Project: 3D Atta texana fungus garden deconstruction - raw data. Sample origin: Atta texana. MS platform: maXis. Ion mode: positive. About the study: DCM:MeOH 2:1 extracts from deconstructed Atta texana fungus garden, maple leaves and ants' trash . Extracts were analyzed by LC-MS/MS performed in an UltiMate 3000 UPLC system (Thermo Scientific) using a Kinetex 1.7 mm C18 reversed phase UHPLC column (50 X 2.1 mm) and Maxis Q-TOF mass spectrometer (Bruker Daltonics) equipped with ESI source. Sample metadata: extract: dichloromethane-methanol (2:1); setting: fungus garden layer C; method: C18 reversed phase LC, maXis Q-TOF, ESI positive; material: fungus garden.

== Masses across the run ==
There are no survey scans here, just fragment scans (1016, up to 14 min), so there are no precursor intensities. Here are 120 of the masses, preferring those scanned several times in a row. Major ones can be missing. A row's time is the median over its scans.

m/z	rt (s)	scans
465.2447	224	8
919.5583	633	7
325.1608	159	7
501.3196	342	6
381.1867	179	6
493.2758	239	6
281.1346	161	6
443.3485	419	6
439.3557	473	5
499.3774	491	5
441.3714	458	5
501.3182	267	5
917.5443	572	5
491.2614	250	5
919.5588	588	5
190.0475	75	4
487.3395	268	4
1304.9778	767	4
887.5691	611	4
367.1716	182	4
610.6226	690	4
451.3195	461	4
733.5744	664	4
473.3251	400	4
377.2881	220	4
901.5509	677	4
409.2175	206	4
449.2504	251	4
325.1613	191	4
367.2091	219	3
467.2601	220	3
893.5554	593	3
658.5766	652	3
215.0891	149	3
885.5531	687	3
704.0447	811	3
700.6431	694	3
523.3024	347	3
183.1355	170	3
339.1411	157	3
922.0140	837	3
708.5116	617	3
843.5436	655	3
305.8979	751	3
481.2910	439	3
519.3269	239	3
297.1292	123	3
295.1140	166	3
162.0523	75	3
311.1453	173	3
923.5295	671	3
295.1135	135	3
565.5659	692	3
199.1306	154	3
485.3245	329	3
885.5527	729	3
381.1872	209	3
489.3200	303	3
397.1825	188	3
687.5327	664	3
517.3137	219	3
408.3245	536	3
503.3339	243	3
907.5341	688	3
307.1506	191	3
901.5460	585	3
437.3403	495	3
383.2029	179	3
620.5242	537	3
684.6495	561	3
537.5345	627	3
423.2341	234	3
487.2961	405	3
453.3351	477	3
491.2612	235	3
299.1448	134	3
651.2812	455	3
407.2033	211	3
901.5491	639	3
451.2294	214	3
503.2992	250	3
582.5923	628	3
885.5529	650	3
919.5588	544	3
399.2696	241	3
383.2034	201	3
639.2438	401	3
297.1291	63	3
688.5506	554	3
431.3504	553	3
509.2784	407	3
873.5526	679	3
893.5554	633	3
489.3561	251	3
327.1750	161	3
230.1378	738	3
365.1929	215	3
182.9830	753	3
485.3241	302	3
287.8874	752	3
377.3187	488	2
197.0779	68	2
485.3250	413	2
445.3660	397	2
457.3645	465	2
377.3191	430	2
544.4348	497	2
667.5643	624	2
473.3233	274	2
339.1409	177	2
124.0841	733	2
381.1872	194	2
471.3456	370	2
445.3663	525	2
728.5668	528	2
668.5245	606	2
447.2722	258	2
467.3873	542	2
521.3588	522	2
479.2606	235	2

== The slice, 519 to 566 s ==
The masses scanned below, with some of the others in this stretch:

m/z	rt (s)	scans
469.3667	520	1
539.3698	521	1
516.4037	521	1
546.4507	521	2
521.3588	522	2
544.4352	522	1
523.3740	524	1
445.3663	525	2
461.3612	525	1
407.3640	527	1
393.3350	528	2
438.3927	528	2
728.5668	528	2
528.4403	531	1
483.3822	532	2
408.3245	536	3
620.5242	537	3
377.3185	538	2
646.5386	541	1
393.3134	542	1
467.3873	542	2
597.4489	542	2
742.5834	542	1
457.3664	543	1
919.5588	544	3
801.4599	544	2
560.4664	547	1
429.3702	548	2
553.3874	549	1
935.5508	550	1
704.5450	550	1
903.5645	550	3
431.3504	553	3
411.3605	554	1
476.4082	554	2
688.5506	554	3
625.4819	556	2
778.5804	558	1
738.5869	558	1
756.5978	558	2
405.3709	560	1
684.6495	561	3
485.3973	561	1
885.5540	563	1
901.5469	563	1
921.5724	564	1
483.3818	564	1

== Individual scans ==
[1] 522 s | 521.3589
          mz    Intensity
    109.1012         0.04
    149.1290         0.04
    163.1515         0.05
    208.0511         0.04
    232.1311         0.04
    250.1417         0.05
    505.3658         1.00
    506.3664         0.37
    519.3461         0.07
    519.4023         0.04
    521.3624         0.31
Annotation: Best ion formula, uncertain: C32H50NaO4+.

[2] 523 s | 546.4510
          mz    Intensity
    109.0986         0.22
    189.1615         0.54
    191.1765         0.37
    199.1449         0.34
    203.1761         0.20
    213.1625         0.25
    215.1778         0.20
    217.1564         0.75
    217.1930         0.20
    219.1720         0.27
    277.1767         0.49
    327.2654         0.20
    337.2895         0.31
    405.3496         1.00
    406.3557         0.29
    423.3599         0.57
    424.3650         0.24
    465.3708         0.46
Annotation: Best ion formula, uncertain: C34H60NO4+. This scan alone may not settle the call. Much of the strong signal is not assigned to this ion.

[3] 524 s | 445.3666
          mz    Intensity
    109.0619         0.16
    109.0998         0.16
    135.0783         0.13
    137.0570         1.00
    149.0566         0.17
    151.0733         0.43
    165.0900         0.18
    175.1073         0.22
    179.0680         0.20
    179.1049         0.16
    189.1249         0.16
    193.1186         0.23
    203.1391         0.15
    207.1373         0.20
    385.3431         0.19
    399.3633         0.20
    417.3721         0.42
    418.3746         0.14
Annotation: The ion is C29H49O3+. This scan alone may not settle the call. Much of the strong signal is not assigned to this ion.

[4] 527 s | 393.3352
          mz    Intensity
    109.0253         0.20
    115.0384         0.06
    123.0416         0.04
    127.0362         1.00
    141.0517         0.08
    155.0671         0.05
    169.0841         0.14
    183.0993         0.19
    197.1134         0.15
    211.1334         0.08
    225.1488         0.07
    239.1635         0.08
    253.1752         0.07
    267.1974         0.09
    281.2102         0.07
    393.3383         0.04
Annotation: Best ion formula, uncertain: C25H45O3+. This scan alone may not settle the call. Much of the strong signal is not assigned to this ion.

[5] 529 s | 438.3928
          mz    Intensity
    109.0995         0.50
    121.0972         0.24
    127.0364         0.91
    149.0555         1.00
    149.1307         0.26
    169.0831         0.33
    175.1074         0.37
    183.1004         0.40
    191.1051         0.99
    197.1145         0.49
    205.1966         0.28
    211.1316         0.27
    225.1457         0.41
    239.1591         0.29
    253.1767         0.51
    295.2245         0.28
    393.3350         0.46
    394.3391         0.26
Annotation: Best ion formula, uncertain: C27H52NO3+. This scan alone may not settle the call. Much of the strong signal is not assigned to this ion.

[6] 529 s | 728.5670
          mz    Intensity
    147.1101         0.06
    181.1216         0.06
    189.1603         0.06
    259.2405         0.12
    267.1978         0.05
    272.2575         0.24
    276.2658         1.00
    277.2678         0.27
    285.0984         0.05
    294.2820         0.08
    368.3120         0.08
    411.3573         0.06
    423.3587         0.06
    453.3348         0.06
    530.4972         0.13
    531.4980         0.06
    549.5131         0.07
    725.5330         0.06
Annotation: The ion is C41H78NO9+. This scan alone may not settle the call.

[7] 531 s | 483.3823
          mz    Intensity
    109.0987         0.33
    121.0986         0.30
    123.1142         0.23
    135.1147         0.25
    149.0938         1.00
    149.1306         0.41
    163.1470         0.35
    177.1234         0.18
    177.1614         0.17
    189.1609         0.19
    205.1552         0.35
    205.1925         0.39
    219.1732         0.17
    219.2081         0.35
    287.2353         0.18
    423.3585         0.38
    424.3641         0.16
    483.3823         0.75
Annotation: The ion is C32H51O3+. This scan alone may not settle the call. Much of the strong signal is not assigned to this ion.

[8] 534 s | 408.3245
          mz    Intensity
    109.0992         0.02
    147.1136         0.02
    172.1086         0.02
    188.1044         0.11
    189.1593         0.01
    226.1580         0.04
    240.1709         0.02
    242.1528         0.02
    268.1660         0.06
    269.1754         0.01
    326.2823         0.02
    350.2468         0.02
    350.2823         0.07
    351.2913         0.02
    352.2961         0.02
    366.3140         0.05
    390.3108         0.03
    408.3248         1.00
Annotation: Best ion formula, uncertain: C28H42NO+. This scan alone may not settle the call.

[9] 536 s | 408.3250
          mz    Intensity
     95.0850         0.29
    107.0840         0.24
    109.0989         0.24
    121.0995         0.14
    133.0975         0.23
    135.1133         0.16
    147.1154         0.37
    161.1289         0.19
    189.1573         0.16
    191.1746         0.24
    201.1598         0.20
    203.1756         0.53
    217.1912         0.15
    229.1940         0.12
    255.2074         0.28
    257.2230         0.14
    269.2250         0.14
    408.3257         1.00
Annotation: Best ion formula, uncertain: C28H42NO+. This scan alone may not settle the call. Much of the strong signal is not assigned to this ion.

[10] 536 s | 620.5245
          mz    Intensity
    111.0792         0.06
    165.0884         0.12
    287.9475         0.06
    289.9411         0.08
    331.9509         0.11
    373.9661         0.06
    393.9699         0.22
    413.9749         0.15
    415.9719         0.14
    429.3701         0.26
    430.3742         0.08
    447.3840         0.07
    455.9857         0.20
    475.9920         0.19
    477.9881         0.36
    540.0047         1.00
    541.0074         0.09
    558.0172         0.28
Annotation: Best ion formula, uncertain: C38H70NO5+. Much of the strong signal is not assigned to this ion.

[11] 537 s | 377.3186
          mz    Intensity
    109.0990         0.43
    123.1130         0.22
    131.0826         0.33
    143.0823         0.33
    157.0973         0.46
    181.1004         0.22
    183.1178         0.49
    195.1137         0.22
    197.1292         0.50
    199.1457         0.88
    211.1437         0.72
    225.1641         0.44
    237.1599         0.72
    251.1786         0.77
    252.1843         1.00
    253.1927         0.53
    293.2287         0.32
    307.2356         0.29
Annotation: Best ion formula, uncertain: C28H41+. This scan alone may not settle the call. Much of the strong signal is not assigned to this ion.

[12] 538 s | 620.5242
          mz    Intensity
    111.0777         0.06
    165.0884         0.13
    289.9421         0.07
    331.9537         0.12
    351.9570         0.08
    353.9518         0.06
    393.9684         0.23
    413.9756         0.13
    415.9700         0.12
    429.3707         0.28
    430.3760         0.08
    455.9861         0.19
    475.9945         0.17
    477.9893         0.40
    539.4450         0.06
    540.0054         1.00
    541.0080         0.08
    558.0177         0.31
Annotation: Best ion formula, uncertain: C38H70NO5+. Much of the strong signal is not assigned to this ion.

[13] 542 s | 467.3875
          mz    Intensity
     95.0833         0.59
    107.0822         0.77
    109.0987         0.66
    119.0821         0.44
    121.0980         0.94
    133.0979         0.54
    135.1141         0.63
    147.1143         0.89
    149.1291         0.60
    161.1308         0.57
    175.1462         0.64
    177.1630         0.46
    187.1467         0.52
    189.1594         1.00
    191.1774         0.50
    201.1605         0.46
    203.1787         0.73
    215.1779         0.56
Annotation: The ion is C32H51O2+. This scan alone may not settle the call. Much of the strong signal is not assigned to this ion.

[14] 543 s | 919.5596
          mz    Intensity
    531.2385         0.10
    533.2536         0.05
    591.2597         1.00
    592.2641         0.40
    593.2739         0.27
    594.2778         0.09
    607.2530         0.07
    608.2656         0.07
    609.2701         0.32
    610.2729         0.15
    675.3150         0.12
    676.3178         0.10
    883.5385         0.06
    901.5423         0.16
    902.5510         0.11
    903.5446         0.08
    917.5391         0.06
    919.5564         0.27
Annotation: Best ion formula, uncertain: C55H75N4O8+. (p = 0.58).
Peak formulas, by exact mass:
591.2597 C35H35N4O5+
593.2739 C35H37N4O5+
607.2530 C35H35N4O6+
608.2656 C37H38NO7+
609.2701 C35H37N4O6+
675.3150 C40H43N4O6+
883.5385 C55H71N4O6+ (2 H2O lost)
901.5423 C55H73N4O7+ (H2O lost)
902.5510 C55H74N4O7+•
919.5564 C55H75N4O8+ (precursor)

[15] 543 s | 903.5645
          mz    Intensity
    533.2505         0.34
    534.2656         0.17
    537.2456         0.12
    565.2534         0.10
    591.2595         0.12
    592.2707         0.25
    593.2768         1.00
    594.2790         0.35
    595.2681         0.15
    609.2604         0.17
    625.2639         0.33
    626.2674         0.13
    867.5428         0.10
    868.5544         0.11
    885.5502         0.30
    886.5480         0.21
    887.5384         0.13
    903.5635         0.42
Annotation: Best ion formula, uncertain: C55H75N4O7+. (p = 0.52).
Peak formulas, by exact mass:
533.2505 C32H37O7+
534.2656 C35H36NO4+
537.2456 C29H35N3O7+•
591.2595 C35H35N4O5+
592.2707 C37H38NO6+
593.2768 C35H37N4O5+
595.2681 C37H39O7+
609.2604 C36H37N2O7+
625.2639 C35H37N4O7+
867.5428 C55H71N4O5+ (2 H2O lost)
885.5502 C55H73N4O6+ (H2O lost)
903.5635 C55H75N4O7+ (precursor)

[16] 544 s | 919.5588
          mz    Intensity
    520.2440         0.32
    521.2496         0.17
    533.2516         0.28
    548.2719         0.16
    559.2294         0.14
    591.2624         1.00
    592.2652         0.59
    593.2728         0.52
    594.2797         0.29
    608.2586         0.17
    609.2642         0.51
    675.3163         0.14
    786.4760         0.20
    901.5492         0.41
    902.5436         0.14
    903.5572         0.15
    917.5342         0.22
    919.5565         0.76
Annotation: C55H75N4O8+; most likely C55H74N4O8 as [M+H]+. No structure assigned. (p = 0.75).
Peak formulas, by exact mass:
520.2440 C29H34N3O6+
521.2496 C29H35N3O6+•
559.2294 C33H35O8+
591.2624 C35H35N4O5+
592.2652 C32H38N3O8+
594.2797 C32H40N3O8+
675.3163 C40H43N4O6+
901.5492 C55H73N4O7+ (H2O lost)
919.5565 C55H75N4O8+ (precursor)

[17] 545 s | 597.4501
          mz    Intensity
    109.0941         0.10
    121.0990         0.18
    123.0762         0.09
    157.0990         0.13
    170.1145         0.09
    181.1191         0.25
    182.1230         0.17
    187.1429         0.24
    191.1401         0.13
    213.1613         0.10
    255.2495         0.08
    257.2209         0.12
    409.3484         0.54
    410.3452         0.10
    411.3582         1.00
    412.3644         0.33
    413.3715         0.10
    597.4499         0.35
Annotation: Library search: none. Formula: undetermined.

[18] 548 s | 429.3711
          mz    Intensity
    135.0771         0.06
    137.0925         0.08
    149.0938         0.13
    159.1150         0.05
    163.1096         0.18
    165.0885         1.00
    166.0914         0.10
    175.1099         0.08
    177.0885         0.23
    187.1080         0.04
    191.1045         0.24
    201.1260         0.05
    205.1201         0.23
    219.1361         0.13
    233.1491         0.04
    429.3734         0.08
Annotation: Best ion formula, uncertain: C29H49O2+. This scan alone may not settle the call. Much of the strong signal is not assigned to this ion.

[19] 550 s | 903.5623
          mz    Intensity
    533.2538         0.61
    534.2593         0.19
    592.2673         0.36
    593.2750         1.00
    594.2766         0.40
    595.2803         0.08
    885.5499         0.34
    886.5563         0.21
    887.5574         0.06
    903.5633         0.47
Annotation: Best ion formula, uncertain: C55H75N4O7+. (p = 0.63).
Peak formulas, by exact mass:
592.2673 C37H38NO6+
593.2750 C35H37N4O5+
885.5499 C55H73N4O6+ (H2O lost)
886.5563 C55H74N4O6+•
903.5633 C55H75N4O7+ (precursor)

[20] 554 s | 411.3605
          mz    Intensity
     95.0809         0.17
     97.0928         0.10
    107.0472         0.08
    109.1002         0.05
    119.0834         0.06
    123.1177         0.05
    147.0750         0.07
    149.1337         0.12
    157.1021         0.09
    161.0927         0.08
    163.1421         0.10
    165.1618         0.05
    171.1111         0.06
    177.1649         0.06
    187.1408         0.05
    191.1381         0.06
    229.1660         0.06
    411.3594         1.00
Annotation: Best ion formula, uncertain: C29H47O+. This scan alone may not settle the call.

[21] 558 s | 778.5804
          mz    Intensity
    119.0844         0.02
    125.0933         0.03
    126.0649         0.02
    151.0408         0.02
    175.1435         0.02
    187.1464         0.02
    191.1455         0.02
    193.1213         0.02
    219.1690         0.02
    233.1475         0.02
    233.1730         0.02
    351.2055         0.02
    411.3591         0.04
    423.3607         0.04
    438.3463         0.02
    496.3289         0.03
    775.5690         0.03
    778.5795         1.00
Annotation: Best ion formula, uncertain: C43H81NNaO9+. This scan alone may not settle the call. (p = 0.72).
Peak formulas, by exact mass:
119.0844 C9H11+
125.0933 C6H14NaO+
193.1213 C12H17O2+
351.2055 C19H29NO5+•
411.3591 C27H48NaO+
496.3289 C27H46NO7+
778.5795 C43H81NNaO9+ (precursor)

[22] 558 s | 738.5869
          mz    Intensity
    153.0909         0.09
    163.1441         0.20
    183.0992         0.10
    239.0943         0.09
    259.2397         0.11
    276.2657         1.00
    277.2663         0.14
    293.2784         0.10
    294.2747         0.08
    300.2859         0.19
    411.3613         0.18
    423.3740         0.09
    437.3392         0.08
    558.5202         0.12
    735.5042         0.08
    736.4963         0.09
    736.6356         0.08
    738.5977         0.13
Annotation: The ion is C43H80NO8+. Much of the strong signal is not assigned to this ion.

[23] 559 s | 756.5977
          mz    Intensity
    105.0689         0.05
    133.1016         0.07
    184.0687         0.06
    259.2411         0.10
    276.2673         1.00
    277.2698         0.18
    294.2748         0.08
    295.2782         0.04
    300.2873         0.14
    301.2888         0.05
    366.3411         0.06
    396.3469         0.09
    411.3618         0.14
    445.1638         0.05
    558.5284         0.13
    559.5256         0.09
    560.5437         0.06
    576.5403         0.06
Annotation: C43H82NO9+; most likely C43H81NO9 as [M+H]+. No structure assigned. This scan alone may not settle the call. (p = 0.73).
Peak formulas, by exact mass:
105.0689 C8H9+
259.2411 C19H31+
276.2673 C19H34N+
396.3469 C24H46NO3+
411.3618 C29H47O+
559.5256 C41H67+

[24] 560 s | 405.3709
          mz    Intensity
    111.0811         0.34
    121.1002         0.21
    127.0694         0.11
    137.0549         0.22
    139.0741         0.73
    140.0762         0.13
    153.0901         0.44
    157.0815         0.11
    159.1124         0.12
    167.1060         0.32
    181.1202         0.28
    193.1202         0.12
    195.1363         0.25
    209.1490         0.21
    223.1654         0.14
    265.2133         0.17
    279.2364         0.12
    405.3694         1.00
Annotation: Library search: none. Formula: undetermined. By mass alone: 111.0811 C7H11O+.

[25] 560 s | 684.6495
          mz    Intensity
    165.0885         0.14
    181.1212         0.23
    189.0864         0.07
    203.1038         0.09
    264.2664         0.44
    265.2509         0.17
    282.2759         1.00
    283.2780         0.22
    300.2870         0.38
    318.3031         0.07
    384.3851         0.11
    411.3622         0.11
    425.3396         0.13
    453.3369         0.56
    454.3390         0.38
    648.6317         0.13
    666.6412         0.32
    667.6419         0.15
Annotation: The ion is C42H86NO5+. This scan alone may not settle the call. Much of the strong signal is not assigned to this ion.

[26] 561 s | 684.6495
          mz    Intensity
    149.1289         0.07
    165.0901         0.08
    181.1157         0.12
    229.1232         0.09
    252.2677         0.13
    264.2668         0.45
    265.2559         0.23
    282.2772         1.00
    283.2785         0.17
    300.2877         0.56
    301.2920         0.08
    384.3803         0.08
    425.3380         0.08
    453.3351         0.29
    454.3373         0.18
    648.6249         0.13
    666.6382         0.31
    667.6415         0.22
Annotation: The ion is C42H86NO5+. This scan alone may not settle the call.

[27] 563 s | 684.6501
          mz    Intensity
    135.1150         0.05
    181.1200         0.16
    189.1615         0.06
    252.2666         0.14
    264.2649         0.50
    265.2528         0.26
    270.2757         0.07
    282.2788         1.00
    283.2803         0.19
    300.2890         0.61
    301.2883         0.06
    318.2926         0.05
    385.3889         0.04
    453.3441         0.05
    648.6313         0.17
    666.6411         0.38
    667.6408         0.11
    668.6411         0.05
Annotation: Tentatively the lipid Cer 42:0;O4 (C42H85NO5, [M+H]+). This scan alone may not settle the call. (p = 0.69).
Peak formulas, by exact mass:
265.2528 C18H33O+
282.2788 C18H36NO+
300.2890 C18H38NO2+
301.2883 C22H37+
648.6313 C42H82NO3+ (2 H2O lost)
666.6411 C42H84NO4+ (H2O lost)

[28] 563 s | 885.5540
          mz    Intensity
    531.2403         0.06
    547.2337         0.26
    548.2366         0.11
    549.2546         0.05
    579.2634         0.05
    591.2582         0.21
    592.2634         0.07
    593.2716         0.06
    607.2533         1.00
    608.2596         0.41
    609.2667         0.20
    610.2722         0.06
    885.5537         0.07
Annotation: C55H73N4O6+; most likely C55H72N4O6 as [M+H]+. No structure assigned. (p = 0.85).
Peak formulas, by exact mass:
531.2403 C33H31N4O3+
547.2337 C33H31N4O4+
591.2582 C35H35N4O5+
607.2533 C35H35N4O6+
885.5537 C55H73N4O6+ (precursor)

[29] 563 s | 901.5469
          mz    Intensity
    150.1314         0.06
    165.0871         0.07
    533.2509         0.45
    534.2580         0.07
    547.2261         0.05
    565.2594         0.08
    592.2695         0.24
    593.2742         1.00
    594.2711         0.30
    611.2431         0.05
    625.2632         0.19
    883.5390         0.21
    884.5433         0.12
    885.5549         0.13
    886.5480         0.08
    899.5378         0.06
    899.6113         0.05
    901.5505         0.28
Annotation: C55H73N4O7+; most likely C55H72N4O7 as [M+H]+. No structure assigned. (p = 0.71).
Peak formulas, by exact mass:
165.0871 C5H13N2O4+
533.2509 C32H37O7+
534.2580 C30H36N3O6+
565.2594 C36H37O6+
592.2695 C37H38NO6+
593.2742 C35H37N4O5+
594.2711 C36H38N2O6+•
625.2632 C35H37N4O7+
883.5390 C55H71N4O6+ (H2O lost)
884.5433 C55H72N4O6+•
901.5505 C55H73N4O7+ (precursor)

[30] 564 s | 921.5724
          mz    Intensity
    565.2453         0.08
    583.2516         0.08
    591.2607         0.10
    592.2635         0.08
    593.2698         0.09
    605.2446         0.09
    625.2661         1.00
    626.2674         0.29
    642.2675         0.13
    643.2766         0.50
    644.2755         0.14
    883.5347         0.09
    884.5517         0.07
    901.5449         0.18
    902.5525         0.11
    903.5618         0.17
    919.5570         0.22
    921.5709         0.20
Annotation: Best ion formula, uncertain: C55H77N4O8+. This ion alone may not settle the call. (p = 0.51).
Peak formulas, by exact mass:
565.2453 C33H33N4O5+
583.2516 C33H35N4O6+
591.2607 C35H35N4O5+
592.2635 C32H38N3O8+
625.2661 C35H37N4O7+
642.2675 C35H38N4O8+•
643.2766 C35H39N4O8+
902.5525 C55H74N4O7+•
903.5618 C55H75N4O7+ (H2O lost)
921.5709 C55H77N4O8+ (precursor)

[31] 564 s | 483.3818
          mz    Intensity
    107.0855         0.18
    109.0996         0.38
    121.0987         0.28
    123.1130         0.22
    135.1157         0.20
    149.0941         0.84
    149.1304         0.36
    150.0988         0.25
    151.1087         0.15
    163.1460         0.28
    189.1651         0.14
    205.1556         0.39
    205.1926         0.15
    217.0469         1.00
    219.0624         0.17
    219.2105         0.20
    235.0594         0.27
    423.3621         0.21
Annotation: Best ion formula, uncertain: C32H51O3+. This scan alone may not settle the call. Much of the strong signal is not assigned to this ion.

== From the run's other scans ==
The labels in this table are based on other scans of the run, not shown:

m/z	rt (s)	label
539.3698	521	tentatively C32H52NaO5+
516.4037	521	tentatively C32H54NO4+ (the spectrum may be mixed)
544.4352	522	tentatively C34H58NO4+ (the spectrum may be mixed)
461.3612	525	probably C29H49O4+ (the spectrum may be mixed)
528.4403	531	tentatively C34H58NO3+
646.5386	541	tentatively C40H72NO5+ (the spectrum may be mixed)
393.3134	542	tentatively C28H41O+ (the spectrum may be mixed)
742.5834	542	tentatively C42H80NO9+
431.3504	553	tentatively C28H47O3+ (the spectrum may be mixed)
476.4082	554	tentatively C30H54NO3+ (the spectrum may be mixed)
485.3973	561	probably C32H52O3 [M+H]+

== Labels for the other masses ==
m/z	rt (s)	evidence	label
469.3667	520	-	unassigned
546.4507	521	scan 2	tentatively C34H60NO4+ (the spectrum may be mixed)
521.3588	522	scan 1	tentatively C32H50NaO4+
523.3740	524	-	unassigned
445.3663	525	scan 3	probably C29H49O3+ (the spectrum may be mixed)
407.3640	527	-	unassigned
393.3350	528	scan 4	tentatively C25H45O3+ (the spectrum may be mixed)
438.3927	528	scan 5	tentatively C27H52NO3+ (the spectrum may be mixed)
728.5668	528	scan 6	probably C41H78NO9+
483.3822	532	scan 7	probably C32H51O3+ (the spectrum may be mixed)
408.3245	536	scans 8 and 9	tentatively C28H42NO+
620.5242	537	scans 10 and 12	tentatively C38H70NO5+ (the spectrum may be mixed)
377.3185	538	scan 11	tentatively C28H41+ (the spectrum may be mixed)
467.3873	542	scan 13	probably C32H51O2+ (the spectrum may be mixed)
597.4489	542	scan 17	unassigned
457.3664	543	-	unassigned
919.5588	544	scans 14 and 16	probably C55H74N4O8 [M+H]+
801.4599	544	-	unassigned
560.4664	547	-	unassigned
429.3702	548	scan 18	tentatively C29H49O2+ (the spectrum may be mixed)
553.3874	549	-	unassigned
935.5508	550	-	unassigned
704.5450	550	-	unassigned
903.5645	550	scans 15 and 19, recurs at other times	tentatively C55H75N4O7+ (perhaps background, or a peak's tail)
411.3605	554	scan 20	tentatively C29H47O+
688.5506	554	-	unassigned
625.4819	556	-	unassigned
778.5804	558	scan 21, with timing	probably [M+Na]+ of the molecule that gives 756.5978 (C43H81NO9)
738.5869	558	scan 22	probably C43H80NO8+ (the spectrum may be mixed)
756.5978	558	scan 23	probably C43H81NO9 [M+H]+
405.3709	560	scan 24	unassigned
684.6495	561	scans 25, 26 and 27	tentatively Cer 42:0;O4, C42H85NO5 [M+H]+
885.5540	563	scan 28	probably C55H72N4O6 [M+H]+
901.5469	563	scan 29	probably C55H72N4O7 [M+H]+
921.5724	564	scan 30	tentatively C55H77N4O8+
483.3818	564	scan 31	tentatively C32H51O3+ (the spectrum may be mixed)

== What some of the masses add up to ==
- At 558 s, 2 masses probably come from one molecule, C43H81NO9: 756.5978 [M+H]+ and 778.5804 [M+Na]+.